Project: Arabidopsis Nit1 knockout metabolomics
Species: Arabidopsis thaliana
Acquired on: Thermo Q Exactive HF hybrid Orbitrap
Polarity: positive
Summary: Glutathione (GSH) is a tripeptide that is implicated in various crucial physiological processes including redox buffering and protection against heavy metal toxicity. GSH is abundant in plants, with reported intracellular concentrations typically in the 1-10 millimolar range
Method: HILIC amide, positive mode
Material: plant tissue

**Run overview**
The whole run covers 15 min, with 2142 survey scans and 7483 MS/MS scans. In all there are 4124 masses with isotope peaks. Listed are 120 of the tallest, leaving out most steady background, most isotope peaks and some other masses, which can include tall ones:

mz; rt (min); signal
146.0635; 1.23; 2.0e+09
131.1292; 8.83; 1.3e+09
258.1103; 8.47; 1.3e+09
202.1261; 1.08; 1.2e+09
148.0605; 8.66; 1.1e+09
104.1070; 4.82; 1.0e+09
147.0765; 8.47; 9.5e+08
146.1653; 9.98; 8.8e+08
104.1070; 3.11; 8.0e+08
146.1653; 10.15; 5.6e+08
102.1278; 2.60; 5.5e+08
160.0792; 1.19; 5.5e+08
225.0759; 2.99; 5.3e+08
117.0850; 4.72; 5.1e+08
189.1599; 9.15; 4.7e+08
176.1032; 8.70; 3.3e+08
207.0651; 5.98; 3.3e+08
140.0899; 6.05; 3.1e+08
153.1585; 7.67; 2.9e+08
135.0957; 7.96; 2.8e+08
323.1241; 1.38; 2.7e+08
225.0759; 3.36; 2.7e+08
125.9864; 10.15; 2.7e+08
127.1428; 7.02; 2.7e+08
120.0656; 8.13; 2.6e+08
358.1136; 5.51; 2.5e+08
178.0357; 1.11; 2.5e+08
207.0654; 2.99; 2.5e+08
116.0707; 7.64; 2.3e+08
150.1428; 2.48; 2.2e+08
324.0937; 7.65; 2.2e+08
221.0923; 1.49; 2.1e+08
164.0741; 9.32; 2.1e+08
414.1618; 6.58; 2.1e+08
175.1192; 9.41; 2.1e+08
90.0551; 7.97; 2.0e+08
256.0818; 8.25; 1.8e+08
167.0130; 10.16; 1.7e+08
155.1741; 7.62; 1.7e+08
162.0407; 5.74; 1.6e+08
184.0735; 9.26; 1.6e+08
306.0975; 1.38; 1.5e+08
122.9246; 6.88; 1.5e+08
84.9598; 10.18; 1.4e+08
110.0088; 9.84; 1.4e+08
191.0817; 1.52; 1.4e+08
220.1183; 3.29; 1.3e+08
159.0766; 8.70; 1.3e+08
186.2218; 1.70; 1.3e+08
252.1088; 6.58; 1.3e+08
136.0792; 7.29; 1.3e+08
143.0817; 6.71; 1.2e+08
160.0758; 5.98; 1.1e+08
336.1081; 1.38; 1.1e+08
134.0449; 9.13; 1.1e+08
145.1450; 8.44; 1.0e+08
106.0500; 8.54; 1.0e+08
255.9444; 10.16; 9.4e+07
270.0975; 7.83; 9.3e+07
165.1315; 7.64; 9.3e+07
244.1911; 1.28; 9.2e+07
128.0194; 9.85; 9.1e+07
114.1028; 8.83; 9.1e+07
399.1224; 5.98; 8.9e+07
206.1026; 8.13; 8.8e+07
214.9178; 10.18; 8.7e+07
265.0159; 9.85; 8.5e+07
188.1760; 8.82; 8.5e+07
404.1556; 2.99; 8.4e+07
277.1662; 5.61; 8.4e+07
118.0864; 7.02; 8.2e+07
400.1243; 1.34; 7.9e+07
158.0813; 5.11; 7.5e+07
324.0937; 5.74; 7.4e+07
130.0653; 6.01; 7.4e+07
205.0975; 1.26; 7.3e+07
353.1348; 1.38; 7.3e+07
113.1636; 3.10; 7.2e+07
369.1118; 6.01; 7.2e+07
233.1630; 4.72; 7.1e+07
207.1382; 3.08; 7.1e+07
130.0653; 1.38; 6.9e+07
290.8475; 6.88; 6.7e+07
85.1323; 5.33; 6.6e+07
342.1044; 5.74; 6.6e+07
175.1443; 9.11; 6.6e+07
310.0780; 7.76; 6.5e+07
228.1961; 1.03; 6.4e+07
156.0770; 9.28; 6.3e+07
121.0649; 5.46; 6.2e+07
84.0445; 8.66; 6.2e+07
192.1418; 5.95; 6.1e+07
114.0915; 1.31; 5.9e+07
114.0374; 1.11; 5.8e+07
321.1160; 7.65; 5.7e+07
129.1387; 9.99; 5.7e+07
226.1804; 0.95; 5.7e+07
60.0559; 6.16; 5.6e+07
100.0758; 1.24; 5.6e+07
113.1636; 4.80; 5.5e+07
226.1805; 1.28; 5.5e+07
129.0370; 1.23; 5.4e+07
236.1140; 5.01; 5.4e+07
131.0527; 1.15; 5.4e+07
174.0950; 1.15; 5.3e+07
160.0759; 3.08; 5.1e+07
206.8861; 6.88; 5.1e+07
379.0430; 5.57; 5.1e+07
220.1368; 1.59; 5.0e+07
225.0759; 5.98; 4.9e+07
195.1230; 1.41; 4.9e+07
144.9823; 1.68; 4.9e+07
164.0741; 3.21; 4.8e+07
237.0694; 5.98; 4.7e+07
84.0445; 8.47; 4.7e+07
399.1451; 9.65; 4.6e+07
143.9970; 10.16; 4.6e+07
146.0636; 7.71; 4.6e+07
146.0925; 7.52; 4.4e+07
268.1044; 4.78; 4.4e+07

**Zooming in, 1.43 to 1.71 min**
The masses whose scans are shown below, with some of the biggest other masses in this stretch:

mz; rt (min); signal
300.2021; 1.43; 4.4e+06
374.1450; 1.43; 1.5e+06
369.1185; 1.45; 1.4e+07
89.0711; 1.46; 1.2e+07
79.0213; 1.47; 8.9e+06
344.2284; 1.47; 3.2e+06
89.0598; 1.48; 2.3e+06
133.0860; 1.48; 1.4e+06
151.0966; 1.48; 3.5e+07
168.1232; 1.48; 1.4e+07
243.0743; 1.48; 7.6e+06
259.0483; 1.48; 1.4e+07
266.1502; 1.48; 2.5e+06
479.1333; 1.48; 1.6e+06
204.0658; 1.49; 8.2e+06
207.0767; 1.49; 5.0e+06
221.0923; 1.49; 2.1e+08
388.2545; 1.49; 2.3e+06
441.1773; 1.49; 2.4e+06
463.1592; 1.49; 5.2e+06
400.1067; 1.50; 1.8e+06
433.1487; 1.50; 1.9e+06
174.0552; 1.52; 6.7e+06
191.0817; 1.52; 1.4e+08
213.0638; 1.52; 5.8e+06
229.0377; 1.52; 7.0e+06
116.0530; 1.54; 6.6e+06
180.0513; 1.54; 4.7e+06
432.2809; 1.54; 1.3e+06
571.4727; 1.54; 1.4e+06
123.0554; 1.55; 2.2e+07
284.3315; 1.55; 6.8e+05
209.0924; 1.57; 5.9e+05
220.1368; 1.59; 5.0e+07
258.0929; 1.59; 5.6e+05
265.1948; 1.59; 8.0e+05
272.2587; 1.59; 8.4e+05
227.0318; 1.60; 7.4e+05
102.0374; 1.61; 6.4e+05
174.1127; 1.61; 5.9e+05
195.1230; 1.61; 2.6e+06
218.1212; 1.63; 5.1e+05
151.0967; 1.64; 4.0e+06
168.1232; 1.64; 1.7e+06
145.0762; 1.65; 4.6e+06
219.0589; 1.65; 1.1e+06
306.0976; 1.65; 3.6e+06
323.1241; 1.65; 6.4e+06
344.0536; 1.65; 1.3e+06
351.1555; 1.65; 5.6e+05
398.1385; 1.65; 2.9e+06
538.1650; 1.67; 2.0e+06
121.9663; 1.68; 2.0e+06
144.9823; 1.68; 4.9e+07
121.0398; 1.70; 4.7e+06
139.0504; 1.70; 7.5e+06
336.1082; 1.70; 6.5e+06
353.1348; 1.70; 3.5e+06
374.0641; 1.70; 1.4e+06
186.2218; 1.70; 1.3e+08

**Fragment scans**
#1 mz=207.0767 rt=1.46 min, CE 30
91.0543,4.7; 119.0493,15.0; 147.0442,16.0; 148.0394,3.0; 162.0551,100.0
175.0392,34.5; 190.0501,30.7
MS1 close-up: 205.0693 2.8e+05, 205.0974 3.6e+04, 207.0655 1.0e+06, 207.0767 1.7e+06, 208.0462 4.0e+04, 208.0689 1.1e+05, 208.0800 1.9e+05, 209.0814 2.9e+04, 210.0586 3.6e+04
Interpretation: C10H11N2O3+; most likely C10H10N2O3 as [M+H]+. No structure assigned.
Fragment ions: 91.0543: C7H7+ | 119.0493: C8H7O+ (loss of C2H4N2O2) | 147.0442: C9H7O2+ (loss of CH4N2O) | 162.0551: C9H8NO2+ (loss of CH3NO) | 190.0501: C10H8NO3+ (loss of NH3)
Structure candidates for C10H10N2O3 [M+H]+, most likely first: 2-amino-2-(5-hydroxy-1H-indol-3-yl)acetic acid, NC(C(=O)O)c1c[nH]c2ccc(O)cc12 6% | Caroxazone, NC(=O)CN1Cc2ccccc2OC1=O 4% | something else 90%

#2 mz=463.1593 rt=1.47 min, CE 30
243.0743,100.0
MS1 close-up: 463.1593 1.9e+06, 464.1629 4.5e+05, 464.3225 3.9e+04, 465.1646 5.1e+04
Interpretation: Ion formula C22H24N4NaO6+; adduct and structure open. Another ion of the same compound would help confirm this.
Fragment ions: 243.0743: C11H12N2NaO3+

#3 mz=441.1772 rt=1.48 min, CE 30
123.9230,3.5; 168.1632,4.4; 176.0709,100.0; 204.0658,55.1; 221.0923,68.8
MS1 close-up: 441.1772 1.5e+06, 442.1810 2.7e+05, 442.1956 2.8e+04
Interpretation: Appears at about the same time as scan 2, and the two masses fit one molecule, C22H24N4O6, as [M+Na]+ there and [M+H]+ here. So this ion is probably C22H25N4O6+.
Fragment ions: 176.0709: C10H10NO2+ | 204.0658: C11H10NO3+ | 221.0923: C11H13N2O3+

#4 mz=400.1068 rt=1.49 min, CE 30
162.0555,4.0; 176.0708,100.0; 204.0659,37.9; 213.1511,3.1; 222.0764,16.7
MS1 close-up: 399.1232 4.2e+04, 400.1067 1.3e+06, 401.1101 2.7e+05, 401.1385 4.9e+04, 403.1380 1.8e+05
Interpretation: Ion formula probably C17H22NO8S+.
Fragment ions: 176.0708: C10H10NO2+ | 204.0659: C11H10NO3+ | 222.0764: C11H12NO4+

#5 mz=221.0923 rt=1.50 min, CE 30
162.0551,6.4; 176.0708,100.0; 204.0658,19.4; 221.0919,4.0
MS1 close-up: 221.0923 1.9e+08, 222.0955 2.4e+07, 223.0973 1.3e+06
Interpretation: C11H13N2O3+; most likely C11H12N2O3 as [M+H]+. No structure assigned.
Fragment ions: 162.0551: C9H8NO2+ (loss of C2H5NO) | 176.0708: C10H10NO2+ (loss of CH3NO) | 204.0658: C11H10NO3+ (loss of NH3) | 221.0919: precursor
Structure candidates for C11H12N2O3 [M+H]+, most likely first: 5-hydroxy-l-tryptophan, NC(Cc1c[nH]c2ccc(O)cc12)C(=O)O 24% | 2-(5-methoxy-2-oxo-1,3-dihydroindol-3-yl)acetamide, COc1ccc2c(c1)C(CC(N)=O)C(=O)N2 5% | 2-(6-hydroxy-5-methoxy-1H-indol-3-yl)acetamide, COc1cc2c(CC(N)=O)c[nH]c2cc1O 5% | something else 66%

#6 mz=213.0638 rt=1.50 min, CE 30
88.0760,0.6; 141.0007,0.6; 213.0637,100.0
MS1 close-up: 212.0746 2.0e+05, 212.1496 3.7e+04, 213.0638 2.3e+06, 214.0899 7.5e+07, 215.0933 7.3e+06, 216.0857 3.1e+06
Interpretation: Ion formula C10H10N2NaO2+; adduct and structure open. Another ion of the same compound would help confirm this.

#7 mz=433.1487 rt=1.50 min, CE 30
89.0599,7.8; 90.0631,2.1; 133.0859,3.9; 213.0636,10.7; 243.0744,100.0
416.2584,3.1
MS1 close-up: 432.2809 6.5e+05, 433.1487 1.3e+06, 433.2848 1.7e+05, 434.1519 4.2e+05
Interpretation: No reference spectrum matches. Ranked ion formulas (unconfirmed): C16H26N4O8P+ 0.29. Small ions: 89.0599 C4H9O2+.

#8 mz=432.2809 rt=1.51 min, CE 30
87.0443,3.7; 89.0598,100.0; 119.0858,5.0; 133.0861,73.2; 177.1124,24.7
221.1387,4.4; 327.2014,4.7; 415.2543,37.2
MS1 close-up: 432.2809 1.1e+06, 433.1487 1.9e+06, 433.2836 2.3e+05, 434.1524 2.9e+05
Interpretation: [M+NH4]+ of C18H38O10, probably Nonaethylene glycol, OCCOCCOCCOCCOCCOCCOCCOCCOCCO. Likely class: Organooxygen compounds.
Fragment ions: 89.0598: C4H9O2+ from *CCOCCO | 119.0858: C9H11+ | 133.0861: C6H13O3+ from *CCOCCOCCO | 177.1124: C8H17O4+ from *CCOCCOCCOCCO | 221.1387: C10H21O5+ from *CCOCCOCCOCCOCCO | 327.2014: C14H31O8+ from *OCCOCCOCCOCCOCCOCCOCCO | 415.2543: C18H39O10+ (loss of NH3)
Structure candidates for C18H38O10 [M+NH4]+, most likely first: Nonaethylene glycol, OCCOCCOCCOCCOCCOCCOCCOCCOCCO 88% | something else 12%

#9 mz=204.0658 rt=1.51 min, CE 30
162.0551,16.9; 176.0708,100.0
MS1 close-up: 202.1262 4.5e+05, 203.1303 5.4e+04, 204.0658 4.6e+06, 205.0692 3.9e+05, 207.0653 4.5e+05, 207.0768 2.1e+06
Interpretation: Comes out with scan 5, and together they fit one molecule, C11H12N2O3, as [M+H]+ there and [M+H-NH3]+ here. The ion is then C11H10NO3+.
Fragment ions: 162.0551: C9H8NO2+ (loss of C2H2O) | 176.0708: C10H10NO2+ (loss of CO)

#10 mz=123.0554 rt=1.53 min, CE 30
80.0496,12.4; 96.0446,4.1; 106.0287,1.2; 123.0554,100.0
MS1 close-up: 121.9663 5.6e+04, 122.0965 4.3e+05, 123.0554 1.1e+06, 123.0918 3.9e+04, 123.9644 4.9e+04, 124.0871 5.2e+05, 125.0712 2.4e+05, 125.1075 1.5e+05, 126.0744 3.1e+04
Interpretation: Likely Nicotinamide, NC(=O)c1cccnc1 or a close isomer (C6H6N2O, [M+H]+). Likely class: Pyridines and derivatives.
Fragment ions: 80.0496: C5H6N+ (loss of HNCO) | 96.0446: C5H6NO+ (loss of HCN) | 106.0287: C6H4NO+ (loss of NH3) | 123.0554: precursor
Structure candidates for C6H6N2O [M+H]+, most likely first: Nicotinamide, NC(=O)c1cccnc1 44% | something else 56%

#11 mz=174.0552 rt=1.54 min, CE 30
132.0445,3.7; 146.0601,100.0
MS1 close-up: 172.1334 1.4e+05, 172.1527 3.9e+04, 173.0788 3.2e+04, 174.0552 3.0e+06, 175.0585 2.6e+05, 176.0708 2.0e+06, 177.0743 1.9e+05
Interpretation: Ion formula C10H8NO2+; adduct and structure open.
Fragment ions: 146.0601: C9H8NO+ (loss of CO)

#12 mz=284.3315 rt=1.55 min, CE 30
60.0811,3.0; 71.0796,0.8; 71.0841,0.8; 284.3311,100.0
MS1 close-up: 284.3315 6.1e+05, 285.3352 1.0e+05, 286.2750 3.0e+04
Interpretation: Likely cetrimonium, CCCCCCCCCCCCCCCC[N+](C)(C)C or a close isomer (C19H42N, [M]+). Likely class: Organonitrogen compounds.
Fragment ions: 60.0811: C3H10N+ | 284.3311: precursor

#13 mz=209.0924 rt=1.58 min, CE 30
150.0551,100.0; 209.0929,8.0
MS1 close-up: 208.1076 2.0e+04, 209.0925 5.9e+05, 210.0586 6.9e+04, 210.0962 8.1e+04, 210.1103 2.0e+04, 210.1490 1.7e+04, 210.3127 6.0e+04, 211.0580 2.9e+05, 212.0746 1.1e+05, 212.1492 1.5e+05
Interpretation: Ion formula probably C10H13N2O3+.
Fragment ions: 150.0551: C8H8NO2+ (loss of C2H5NO) | 209.0929: precursor

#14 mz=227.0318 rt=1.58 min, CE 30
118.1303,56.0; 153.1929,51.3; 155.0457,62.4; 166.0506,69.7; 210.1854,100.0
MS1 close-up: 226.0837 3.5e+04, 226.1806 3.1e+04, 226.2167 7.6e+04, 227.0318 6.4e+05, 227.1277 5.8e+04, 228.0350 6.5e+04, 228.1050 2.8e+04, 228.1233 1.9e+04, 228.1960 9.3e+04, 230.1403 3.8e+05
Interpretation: Ion formula C8H12KO5+; adduct and structure open. Another ion of the same compound would help confirm this.

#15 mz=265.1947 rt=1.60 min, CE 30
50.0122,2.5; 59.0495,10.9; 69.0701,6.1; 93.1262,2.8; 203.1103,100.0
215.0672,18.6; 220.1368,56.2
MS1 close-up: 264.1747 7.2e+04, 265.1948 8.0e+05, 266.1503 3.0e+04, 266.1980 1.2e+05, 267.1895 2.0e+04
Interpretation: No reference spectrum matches. Ranked ion formulas (unconfirmed): C12H29N2O2S+ 0.27. Mass differences fit C2H7N to 220.1368. Small ions: 69.0701 C5H9+, 59.0495 C3H7O+.

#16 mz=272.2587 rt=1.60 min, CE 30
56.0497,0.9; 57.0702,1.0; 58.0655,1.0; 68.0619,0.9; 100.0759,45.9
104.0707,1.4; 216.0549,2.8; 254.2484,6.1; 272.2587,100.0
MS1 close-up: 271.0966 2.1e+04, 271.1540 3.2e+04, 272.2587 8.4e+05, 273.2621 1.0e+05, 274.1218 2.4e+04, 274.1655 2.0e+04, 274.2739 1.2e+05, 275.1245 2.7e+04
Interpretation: C16H34NO2+; most likely C16H33NO2 as [M+H]+. No structure assigned.
Fragment ions: 100.0759: C5H10NO+ | 254.2484: C16H32NO+ (loss of H2O) | 272.2587: precursor
Structure candidates for C16H33NO2 [M+H]+, most likely first: 4-dodecyl-4-oxidomorpholin-4-ium, CCCCCCCCCCCC[N+]1([O-])CCOCC1 23% | something else 77%

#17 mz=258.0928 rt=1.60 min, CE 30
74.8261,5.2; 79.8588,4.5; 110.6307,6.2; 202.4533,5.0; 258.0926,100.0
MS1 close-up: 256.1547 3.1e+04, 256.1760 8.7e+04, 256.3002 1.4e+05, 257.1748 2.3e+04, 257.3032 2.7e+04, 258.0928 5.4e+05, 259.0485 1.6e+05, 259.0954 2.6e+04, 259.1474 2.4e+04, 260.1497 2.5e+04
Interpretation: Ion formula C10H21KNO2S+; adduct and structure open. Another ion of the same compound would help confirm this.

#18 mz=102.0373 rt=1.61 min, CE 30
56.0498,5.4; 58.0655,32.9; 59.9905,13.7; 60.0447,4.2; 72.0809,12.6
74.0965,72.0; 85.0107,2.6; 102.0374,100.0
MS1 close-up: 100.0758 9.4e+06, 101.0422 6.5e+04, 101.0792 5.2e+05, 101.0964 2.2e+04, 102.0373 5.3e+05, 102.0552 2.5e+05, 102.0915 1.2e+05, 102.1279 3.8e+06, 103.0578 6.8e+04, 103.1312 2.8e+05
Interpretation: C4H8NS+; most likely C4H7NS as [M+H]+. No structure assigned. The spectrum may be mixed.

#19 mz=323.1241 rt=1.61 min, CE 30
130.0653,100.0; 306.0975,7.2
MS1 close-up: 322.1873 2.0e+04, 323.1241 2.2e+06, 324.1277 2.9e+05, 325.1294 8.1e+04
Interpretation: Ion formula C15H19N2O6+; adduct and structure open.
Fragment ions: 130.0653: C9H8N+ | 306.0975: C15H16NO6+ (loss of NH3)
Structure candidates for C15H15NO6 [M+NH4]+, most likely first: O=C1OC2C(O)COC2(O)C1(O)Cc1c[nH]c2ccccc12 18% | O=C1OC2C(O)COC2(OCc2c[nH]c3ccccc23)C1O 6% | something else 76%

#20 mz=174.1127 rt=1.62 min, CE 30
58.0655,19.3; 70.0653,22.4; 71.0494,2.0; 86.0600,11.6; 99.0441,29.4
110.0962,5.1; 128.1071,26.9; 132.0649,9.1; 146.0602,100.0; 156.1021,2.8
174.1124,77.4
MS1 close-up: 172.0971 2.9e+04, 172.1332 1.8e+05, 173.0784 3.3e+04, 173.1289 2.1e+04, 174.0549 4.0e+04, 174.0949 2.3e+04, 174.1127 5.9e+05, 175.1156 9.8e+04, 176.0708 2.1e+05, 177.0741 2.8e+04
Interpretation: C8H16NO3+; most likely C8H15NO3 as [M+H]+. No structure assigned. Likely class: Carboxylic acids and derivatives.
Fragment ions: 58.0655: C3H8N+ | 70.0653: C4H8N+ | 86.0600: C4H8NO+ (loss of C4H8O2) | 99.0441: C5H7O2+ (loss of C3H9NO) | 110.0962: C7H12N+ (loss of CH2O2 + H2O) | 128.1071: C7H14NO+ (loss of CH2O2) | 132.0649: C5H10NO3+ (loss of C3H6) | 174.1124: precursor

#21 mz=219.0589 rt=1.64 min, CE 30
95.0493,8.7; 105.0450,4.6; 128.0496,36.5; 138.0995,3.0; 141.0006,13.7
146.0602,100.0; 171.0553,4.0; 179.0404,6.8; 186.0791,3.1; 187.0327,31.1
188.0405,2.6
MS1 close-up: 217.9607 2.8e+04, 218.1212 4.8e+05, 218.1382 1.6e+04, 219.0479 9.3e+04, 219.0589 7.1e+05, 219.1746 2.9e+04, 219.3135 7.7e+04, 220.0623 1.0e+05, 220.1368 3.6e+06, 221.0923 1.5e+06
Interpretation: Ion formula C11H11N2OS+; adduct and structure open.
Fragment ions: 95.0493: C6H7O+ | 105.0450: C6H5N2+ | 128.0496: C9H6N+ (loss of C2H5NOS) | 146.0602: C9H8NO+ (loss of C2H3NS) | 171.0553: C10H7N2O+ (loss of CH4S) | 187.0327: C10H7N2S+ (loss of CH4O)

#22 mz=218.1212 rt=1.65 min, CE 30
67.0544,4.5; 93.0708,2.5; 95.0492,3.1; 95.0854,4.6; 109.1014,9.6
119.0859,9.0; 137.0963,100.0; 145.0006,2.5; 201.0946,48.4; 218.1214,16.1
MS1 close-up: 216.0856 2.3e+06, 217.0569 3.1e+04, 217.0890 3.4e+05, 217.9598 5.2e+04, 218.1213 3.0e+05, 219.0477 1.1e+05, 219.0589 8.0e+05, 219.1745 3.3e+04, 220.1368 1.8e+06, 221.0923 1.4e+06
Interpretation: Ion formula C10H20NO2S+; adduct and structure open.
Fragment ions: 67.0544: C5H7+ | 95.0854: C7H11+ | 109.1014: C8H13+ | 119.0859: C9H11+ | 137.0963: C9H13O+ | 201.0946: C10H17O2S+ (loss of NH3) | 218.1214: precursor

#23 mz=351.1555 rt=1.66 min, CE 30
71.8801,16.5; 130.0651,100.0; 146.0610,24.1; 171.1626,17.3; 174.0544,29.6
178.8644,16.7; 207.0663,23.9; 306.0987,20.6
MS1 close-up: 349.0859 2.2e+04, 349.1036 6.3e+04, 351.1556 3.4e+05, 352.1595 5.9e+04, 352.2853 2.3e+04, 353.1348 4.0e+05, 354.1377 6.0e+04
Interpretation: Ion formula probably C17H23N2O6+.
Fragment ions: 130.0651: C9H8N+ | 146.0610: C9H8NO+ | 174.0544: C10H8NO2+ | 207.0663: C11H11O4+

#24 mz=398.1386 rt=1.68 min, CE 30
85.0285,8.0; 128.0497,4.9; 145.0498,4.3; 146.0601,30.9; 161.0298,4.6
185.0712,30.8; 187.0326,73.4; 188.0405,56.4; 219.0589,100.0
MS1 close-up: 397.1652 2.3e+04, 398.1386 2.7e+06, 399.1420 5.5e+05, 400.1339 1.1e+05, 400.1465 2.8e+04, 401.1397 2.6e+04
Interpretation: C17H24N3O6S+; most likely C17H20N2O6S as [M+NH4]+. No structure assigned.
Fragment ions: 85.0285: C4H5O2+ | 128.0497: C9H6N+ | 145.0498: C6H9O4+ | 146.0601: C9H8NO+ | 185.0712: C11H9N2O+ | 187.0326: C10H7N2S+ | 188.0405: C10H8N2S+• | 219.0589: C11H11N2OS+

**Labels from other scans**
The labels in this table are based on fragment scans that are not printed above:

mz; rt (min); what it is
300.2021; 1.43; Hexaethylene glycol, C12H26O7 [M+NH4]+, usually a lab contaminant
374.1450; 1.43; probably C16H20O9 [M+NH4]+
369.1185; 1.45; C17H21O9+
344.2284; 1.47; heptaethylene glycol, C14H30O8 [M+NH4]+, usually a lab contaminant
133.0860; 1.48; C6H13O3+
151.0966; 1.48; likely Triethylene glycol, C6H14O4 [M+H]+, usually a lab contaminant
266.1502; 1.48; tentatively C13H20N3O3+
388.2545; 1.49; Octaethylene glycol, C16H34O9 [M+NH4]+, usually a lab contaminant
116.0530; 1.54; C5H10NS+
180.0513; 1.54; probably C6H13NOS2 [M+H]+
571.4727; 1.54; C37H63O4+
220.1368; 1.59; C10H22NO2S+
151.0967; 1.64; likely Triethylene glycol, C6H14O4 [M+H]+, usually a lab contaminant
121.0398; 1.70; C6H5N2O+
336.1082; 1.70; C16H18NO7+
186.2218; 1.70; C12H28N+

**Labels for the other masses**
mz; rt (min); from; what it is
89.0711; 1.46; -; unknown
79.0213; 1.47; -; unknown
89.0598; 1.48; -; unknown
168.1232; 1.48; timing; probably [M+NH4]+ of the molecule that gives 151.0966 (likely Triethylene glycol), usually a lab contaminant
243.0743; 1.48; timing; probably [M+Na]+ of the molecule that gives 221.0923 (C11H12N2O3)
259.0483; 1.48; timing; probably [M+K]+ of the molecule that gives 221.0923 (C11H12N2O3)
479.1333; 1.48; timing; probably [2M+K]+ of the molecule that gives 221.0923 (C11H12N2O3)
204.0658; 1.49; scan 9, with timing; probably [M+H-NH3]+ of the molecule that gives 221.0923 (C11H12N2O3)
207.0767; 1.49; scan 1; probably C10H10N2O3 [M+H]+
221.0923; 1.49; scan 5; probably C11H12N2O3 [M+H]+
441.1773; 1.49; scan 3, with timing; probably [2M+H]+ of the molecule that gives 221.0923 (C11H12N2O3)
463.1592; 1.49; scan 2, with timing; probably [2M+Na]+ of the molecule that gives 221.0923 (C11H12N2O3)
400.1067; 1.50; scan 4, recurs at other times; tentatively C17H22NO8S+ (perhaps background, or a peak's tail)
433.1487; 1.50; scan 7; unknown
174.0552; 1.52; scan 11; C10H8NO2+
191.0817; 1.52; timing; probably [M+H]+ of the molecule that gives 213.0638 (C10H10N2O2)
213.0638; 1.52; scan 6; probably C10H10N2NaO2+, which with 191.0817 and 229.0377 fits [M+Na]+ of C10H10N2O2
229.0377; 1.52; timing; probably [M+K]+ of the molecule that gives 213.0638 (C10H10N2O2)
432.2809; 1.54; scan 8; likely Nonaethylene glycol, C18H38O10 [M+NH4]+, usually a lab contaminant
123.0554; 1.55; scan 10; likely Nicotinamide or an isomer, C6H6N2O [M+H]+
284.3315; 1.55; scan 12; likely cetrimonium or an isomer, C19H42N [M]+, usually a lab contaminant
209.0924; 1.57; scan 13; tentatively C10H13N2O3+
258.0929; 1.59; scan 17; probably C10H21KNO2S+
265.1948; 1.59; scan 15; unknown
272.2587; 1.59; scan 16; probably C16H33NO2 [M+H]+
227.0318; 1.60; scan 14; probably C8H12KO5+
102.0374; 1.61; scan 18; probably C4H7NS [M+H]+ (the spectrum may be mixed)
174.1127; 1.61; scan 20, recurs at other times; probably C8H15NO3 [M+H]+ (perhaps background, or a peak's tail)
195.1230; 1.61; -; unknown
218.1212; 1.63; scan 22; C10H20NO2S+
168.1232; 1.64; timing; probably [M+NH4]+ of the molecule that gives 151.0967 (likely Triethylene glycol), usually a lab contaminant
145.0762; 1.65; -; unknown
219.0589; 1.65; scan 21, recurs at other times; C11H11N2OS+ (perhaps background, or a peak's tail)
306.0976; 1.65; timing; probably [M+H]+ of the molecule that gives 323.1241 (C15H15NO6)
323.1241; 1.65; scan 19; C15H19N2O6+, which with 306.0976 and 344.0536 fits [M+NH4]+ of C15H15NO6
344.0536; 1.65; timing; probably [M+K]+ of the molecule that gives 323.1241 (C15H15NO6)
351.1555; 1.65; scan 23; tentatively C17H23N2O6+
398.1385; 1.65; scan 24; probably C17H20N2O6S [M+NH4]+
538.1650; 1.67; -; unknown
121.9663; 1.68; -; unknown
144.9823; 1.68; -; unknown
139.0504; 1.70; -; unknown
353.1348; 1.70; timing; probably [M+NH4]+ of the molecule that gives 336.1082 (C16H17NO7)
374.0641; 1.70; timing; probably [M+K]+ of the molecule that gives 336.1082 (C16H17NO7)

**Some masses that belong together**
- At 1.48 min, 2 masses probably come from one molecule, likely Triethylene glycol (C6H14O4), usually a lab contaminant: 151.0966 [M+H]+ and 168.1232 [M+NH4]+.
- At 1.49 min, 7 masses probably come from one molecule, C11H12N2O3: 221.0923 [M+H]+, 243.0743 [M+Na]+, 259.0483 [M+K]+, 441.1773 [2M+H]+, 463.1592 [2M+Na]+, 479.1333 [2M+K]+ and 204.0658 [M+H-NH3]+.
- At 1.52 min, 3 masses probably come from one molecule, C10H10N2O2: 213.0638 [M+Na]+, 191.0817 [M+H]+ and 229.0377 [M+K]+.
- At 1.64 min, 2 masses probably come from one molecule, likely Triethylene glycol (C6H14O4), usually a lab contaminant: 151.0967 [M+H]+ and 168.1232 [M+NH4]+.
- At 1.65 min, 3 masses probably come from one molecule, C15H15NO6: 323.1241 [M+NH4]+, 306.0976 [M+H]+ and 344.0536 [M+K]+.
- At 1.70 min, 3 masses probably come from one molecule, C16H17NO7: 336.1082 [M+H]+, 353.1348 [M+NH4]+ and 374.0641 [M+K]+.